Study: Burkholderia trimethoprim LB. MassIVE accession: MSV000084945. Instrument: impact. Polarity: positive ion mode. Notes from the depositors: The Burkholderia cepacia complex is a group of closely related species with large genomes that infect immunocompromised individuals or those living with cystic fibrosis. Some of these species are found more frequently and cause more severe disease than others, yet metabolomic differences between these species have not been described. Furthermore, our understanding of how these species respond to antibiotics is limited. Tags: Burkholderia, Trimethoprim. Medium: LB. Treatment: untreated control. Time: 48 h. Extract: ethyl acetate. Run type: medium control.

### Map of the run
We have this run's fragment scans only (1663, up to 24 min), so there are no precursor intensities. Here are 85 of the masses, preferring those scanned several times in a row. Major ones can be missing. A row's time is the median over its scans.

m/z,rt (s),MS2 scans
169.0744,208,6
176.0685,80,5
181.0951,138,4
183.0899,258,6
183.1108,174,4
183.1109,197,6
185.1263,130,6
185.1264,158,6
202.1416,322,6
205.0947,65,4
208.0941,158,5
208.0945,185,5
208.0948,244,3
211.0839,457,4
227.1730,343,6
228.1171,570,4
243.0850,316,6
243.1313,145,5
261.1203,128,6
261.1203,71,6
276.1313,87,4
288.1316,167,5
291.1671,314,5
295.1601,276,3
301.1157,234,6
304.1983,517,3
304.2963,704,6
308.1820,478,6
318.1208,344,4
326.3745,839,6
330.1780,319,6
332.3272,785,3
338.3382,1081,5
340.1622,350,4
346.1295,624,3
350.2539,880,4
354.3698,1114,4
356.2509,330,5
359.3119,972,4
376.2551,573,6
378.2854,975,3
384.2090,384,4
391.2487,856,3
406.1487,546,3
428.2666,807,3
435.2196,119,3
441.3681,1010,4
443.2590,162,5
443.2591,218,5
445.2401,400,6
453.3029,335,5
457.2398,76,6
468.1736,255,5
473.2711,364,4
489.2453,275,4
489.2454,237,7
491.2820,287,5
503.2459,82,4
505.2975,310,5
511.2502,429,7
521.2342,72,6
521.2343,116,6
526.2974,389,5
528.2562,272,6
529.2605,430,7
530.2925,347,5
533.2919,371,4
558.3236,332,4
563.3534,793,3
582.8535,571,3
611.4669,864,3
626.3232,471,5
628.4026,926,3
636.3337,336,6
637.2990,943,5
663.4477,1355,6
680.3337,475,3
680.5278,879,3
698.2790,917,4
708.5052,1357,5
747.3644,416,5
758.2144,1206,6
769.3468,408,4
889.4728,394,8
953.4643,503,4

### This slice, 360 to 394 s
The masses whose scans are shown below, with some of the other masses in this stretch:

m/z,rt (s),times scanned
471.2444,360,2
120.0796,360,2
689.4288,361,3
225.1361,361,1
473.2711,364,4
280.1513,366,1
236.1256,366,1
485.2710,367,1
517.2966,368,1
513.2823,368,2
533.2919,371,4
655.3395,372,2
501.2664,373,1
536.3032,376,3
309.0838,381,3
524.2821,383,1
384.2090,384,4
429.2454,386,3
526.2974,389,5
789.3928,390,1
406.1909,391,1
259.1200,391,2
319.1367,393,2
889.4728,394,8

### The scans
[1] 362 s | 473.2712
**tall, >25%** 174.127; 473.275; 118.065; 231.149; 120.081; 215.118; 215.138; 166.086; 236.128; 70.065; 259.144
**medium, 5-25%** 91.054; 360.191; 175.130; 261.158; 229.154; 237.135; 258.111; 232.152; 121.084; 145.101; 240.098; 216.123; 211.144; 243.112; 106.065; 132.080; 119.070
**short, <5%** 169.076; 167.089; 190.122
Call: Best ion formula, uncertain: C25H37N4O5+. This scan alone may not settle the call.
Fragment ions:
70.065: C4H8N+
91.054: C7H7+
106.065: C7H8N+
118.065: C8H8N+
120.081: C8H10N+
145.101: C11H13+
166.086: C9H12NO2+
169.076: C11H9N2+
174.127: C12H16N+
190.122: C12H16NO+
211.144: C11H19N2O2+
215.118: C13H15N2O+
215.138: C10H19N2O3+
229.154: C11H21N2O3+
231.149: C14H19N2O+
236.128: C13H18NO3+
237.135: C11H17N4O2+
240.098: C10H14N3O4+
243.112: C14H15N2O2+
259.144: C15H19N2O2+
360.191: C19H26N3O4+
473.275: precursor

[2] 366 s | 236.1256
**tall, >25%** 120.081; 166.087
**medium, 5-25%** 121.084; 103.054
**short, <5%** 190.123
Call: Tentatively Phe-C4:0, CCCC(=O)NC(Cc1ccccc1)C(=O)O (C13H17NO3, [M+H]+). Class: Carboxylic acids and derivatives.
Ranked candidates for C13H17NO3 [M+H]+:
Phe-C4:0, CCCC(=O)NC(Cc1ccccc1)C(=O)O, p=0.53
2-(2-methylpropanoylamino)-3-phenylpropanoic acid, CC(C)C(=O)NC(Cc1ccccc1)C(=O)O, p=0.18
none of these, p=0.29
Fragment ions:
103.054: C8H7+
120.081: C8H10N+
166.087: C9H12NO2+ (C4H6O lost)
190.123: C12H16NO+ (CH2O2 lost)

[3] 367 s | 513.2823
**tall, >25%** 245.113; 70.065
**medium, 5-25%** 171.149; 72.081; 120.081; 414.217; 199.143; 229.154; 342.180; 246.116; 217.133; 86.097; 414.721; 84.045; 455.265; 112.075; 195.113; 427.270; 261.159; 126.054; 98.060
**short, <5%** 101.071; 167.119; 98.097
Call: Small ions: 171.149 C9H19N2O+, 120.081 C8H10N+, 112.075 C6H10NO+, 98.060 C5H8NO+, 86.097 C5H12N+, 84.045 C4H6NO+, 72.081 C4H10N+, 70.065 C4H8N+.

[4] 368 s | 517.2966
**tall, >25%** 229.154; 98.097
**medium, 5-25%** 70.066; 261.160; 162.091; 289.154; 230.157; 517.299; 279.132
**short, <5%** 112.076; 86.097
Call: C27H41N4O6+; most likely C27H40N4O6 as [M+H]+. No structure assigned.
Fragment ions:
70.066: C4H8N+
98.097: C6H12N+
112.076: C6H10NO+
162.091: C10H12NO+
229.154: C11H21N2O3+
261.160: C15H21N2O2+
289.154: C16H21N2O3+
517.299: precursor

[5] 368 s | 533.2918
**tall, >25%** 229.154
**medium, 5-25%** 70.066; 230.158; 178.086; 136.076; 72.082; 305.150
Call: C27H41N4O7+; most likely C27H40N4O7 as [M+H]+. No structure assigned. Class: Carboxylic acids and derivatives.
Fragment ions:
70.066: C4H8N+
136.076: C8H10NO+
178.086: C10H12NO2+
229.154: C11H21N2O3+
305.150: C16H21N2O4+

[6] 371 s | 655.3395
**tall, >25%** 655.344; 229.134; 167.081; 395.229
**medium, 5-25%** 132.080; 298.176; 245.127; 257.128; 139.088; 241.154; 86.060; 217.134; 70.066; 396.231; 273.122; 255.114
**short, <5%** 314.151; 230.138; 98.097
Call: Small ions: 132.080 C9H10N+, 98.097 C6H12N+, 86.060 C4H8NO+.

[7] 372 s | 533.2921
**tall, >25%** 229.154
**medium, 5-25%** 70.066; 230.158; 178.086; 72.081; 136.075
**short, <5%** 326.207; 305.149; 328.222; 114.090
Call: C27H41N4O7+; most likely C27H40N4O7 as [M+H]+. No structure assigned. Class: Carboxylic acids and derivatives.
Fragment ions:
70.066: C4H8N+
72.081: C4H10N+
136.075: C8H10NO+
178.086: C10H12NO2+
229.154: C11H21N2O3+
326.207: C16H28N3O4+

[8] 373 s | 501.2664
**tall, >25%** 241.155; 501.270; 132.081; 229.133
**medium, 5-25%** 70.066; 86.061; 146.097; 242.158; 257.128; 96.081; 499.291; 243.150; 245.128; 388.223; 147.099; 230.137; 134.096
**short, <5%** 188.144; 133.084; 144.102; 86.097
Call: Small ions: 146.097 C10H12N+, 134.096 C9H12N+, 132.081 C9H10N+, 96.081 C6H10N+, 86.061 C4H8NO+.

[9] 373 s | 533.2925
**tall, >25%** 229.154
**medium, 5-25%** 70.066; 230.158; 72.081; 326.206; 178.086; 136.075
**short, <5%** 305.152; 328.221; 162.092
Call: C27H41N4O7+; most likely C27H40N4O7 as [M+H]+. No structure assigned. Class: Carboxylic acids and derivatives.
Fragment ions:
70.066: C4H8N+
72.081: C4H10N+
136.075: C8H10NO+
178.086: C10H12NO2+
229.154: C11H21N2O3+
326.206: C16H28N3O4+

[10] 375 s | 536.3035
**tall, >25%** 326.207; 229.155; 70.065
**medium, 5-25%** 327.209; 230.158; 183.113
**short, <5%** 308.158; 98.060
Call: C26H42N5O7+; most likely C26H41N5O7 as [M+H]+. No structure assigned. Class: Polypeptides.
Ranked candidates for C26H41N5O7 [M+H]+:
CC(C)CC(NC(=O)C1CCCN1C(=O)C1CCCN1C(=O)C(NC(=O)C1CCC(=O)N1)C(C)C)C(=O)O (in silico), p=0.08
CCC(C)C(NC(=O)C1CCCN1C(=O)C1CCCN1C(=O)C(NC(=O)C1CCC(=O)N1)C(C)C)C(=O)O (in silico), p=0.05
none of these, p=0.87
Fragment ions:
70.065: C4H8N+
183.113: C9H15N2O2+
229.155: C11H21N2O3+
326.207: C16H28N3O4+

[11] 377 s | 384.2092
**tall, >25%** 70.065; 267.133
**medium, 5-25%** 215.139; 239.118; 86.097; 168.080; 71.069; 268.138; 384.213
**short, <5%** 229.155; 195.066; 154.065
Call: C18H30N3O6+; most likely C18H29N3O6 as [M+H]+. No structure assigned.
Fragment ions:
70.065: C4H8N+
86.097: C5H12N+
168.080: C12H10N+
215.139: C10H19N2O3+
229.155: C11H21N2O3+
239.118: C15H15N2O+
267.133: C13H19N2O4+
384.213: precursor

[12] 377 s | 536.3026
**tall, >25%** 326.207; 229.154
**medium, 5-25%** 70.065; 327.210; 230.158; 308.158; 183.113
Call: C26H42N5O7+; most likely C26H41N5O7 as [M+H]+. No structure assigned. Class: Polypeptides.
Ranked candidates for C26H41N5O7 [M+H]+:
CC(C)CC(NC(=O)C1CCCN1C(=O)C1CCCN1C(=O)C(NC(=O)C1CCC(=O)N1)C(C)C)C(=O)O (in silico), p=0.08
CCC(C)C(NC(=O)C1CCCN1C(=O)C1CCCN1C(=O)C(NC(=O)C1CCC(=O)N1)C(C)C)C(=O)O (in silico), p=0.05
none of these, p=0.87
Fragment ions:
70.065: C4H8N+
183.113: C9H15N2O2+
229.154: C11H21N2O3+
326.207: C16H28N3O4+

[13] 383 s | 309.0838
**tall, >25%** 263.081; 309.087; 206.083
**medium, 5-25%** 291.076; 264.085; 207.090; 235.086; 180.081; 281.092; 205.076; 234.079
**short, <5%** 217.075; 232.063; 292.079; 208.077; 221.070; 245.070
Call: [M+H]+ of C17H12N2O4, probably Flazin, O=C(O)c1cc2c([nH]c3ccccc32)c(-c2ccc(CO)o2)n1. Class: Harmala alkaloids.
Ranked candidates for C17H12N2O4 [M+H]+:
Flazin, O=C(O)c1cc2c([nH]c3ccccc32)c(-c2ccc(CO)o2)n1, p=0.81
none of these, p=0.19
Fragment ions:
180.081: C13H10N+
205.076: C14H9N2+
206.083: C14H10N2+•
235.086: C15H11N2O+ (C2H2O3 lost)
263.081: C16H11N2O2+ (CH2O2 lost)
281.092: C16H13N2O3+ (CO lost)
291.076: C17H11N2O3+ (H2O lost)
309.087: precursor

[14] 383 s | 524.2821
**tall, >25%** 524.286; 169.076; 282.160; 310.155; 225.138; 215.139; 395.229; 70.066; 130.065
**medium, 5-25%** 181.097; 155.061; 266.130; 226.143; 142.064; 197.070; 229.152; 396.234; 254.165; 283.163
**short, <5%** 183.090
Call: Small ions: 142.064 C10H8N+, 130.065 C9H8N+.

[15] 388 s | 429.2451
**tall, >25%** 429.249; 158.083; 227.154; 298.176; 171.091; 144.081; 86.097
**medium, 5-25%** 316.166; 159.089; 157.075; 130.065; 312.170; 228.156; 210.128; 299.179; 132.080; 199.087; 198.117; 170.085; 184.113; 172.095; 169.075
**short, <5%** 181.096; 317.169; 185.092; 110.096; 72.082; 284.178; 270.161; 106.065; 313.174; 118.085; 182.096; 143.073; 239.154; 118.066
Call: C23H33N4O4+; most likely C23H32N4O4 as [M+H]+. No structure assigned.
Fragment ions:
86.097: C5H12N+
110.096: C7H12N+
130.065: C9H8N+
132.080: C9H10N+
144.081: C10H10N+
157.075: C10H9N2+
158.083: C10H10N2+•
169.075: C11H9N2+
171.091: C11H11N2+
184.113: C13H14N+
185.092: C8H13N2O3+
199.087: C12H11N2O+
210.128: C15H16N+
227.154: C15H19N2+
298.176: C14H24N3O4+
312.170: C18H22N3O2+
316.166: C17H22N3O3+
429.249: precursor

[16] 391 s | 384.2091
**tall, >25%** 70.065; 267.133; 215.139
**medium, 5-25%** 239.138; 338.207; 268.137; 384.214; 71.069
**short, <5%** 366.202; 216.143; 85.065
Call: C18H30N3O6+; most likely C18H29N3O6 as [M+H]+. No structure assigned.
Fragment ions:
70.065: C4H8N+
215.139: C10H19N2O3+
239.138: C12H19N2O3+
267.133: C13H19N2O4+
338.207: C17H28N3O4+ (CH2O2 lost)
366.202: C18H28N3O5+ (H2O lost)
384.214: precursor

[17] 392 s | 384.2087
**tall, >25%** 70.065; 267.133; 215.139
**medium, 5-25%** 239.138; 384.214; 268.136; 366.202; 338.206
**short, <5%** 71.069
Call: C18H30N3O6+; most likely C18H29N3O6 as [M+H]+. No structure assigned.
Fragment ions:
70.065: C4H8N+
215.139: C10H19N2O3+
267.133: C13H19N2O4+
338.206: C17H28N3O4+ (CH2O2 lost)
366.202: C18H28N3O5+ (H2O lost)
384.214: precursor

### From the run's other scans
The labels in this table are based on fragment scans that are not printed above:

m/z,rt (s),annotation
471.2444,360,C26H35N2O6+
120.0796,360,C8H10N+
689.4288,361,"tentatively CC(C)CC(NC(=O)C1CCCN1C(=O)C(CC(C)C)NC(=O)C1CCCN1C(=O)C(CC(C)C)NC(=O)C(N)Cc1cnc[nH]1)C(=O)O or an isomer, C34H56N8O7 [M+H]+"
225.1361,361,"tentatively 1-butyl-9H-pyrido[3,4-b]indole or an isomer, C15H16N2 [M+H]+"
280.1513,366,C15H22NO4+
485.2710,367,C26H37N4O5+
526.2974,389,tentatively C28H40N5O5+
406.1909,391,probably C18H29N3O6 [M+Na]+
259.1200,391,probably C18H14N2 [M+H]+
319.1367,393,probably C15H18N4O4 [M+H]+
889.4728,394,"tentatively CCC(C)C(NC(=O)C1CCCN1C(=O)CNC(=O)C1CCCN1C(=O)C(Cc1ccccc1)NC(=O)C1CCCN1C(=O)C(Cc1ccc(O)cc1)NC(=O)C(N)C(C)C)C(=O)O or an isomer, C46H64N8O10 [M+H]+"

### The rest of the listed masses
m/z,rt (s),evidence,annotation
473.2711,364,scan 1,tentatively C25H37N4O5+
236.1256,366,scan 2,"tentatively Phe-C4:0, C13H17NO3 [M+H]+"
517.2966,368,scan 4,probably C27H40N4O6 [M+H]+
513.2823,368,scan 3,unassigned
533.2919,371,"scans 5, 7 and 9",probably C27H40N4O7 [M+H]+
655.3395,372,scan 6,unassigned
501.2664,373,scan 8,unassigned
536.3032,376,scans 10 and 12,probably C26H41N5O7 [M+H]+
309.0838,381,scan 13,"likely Flazin, C17H12N2O4 [M+H]+"
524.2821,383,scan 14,unassigned
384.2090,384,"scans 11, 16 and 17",probably C18H29N3O6 [M+H]+
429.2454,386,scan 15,probably C23H32N4O4 [M+H]+
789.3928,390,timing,probably [2M+Na]+ of the molecule that gives 406.1909 (C18H29N3O6)

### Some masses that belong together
- At 391 s, 2 masses probably come from one molecule, C18H29N3O6: 406.1909 [M+Na]+ and 789.3928 [2M+Na]+.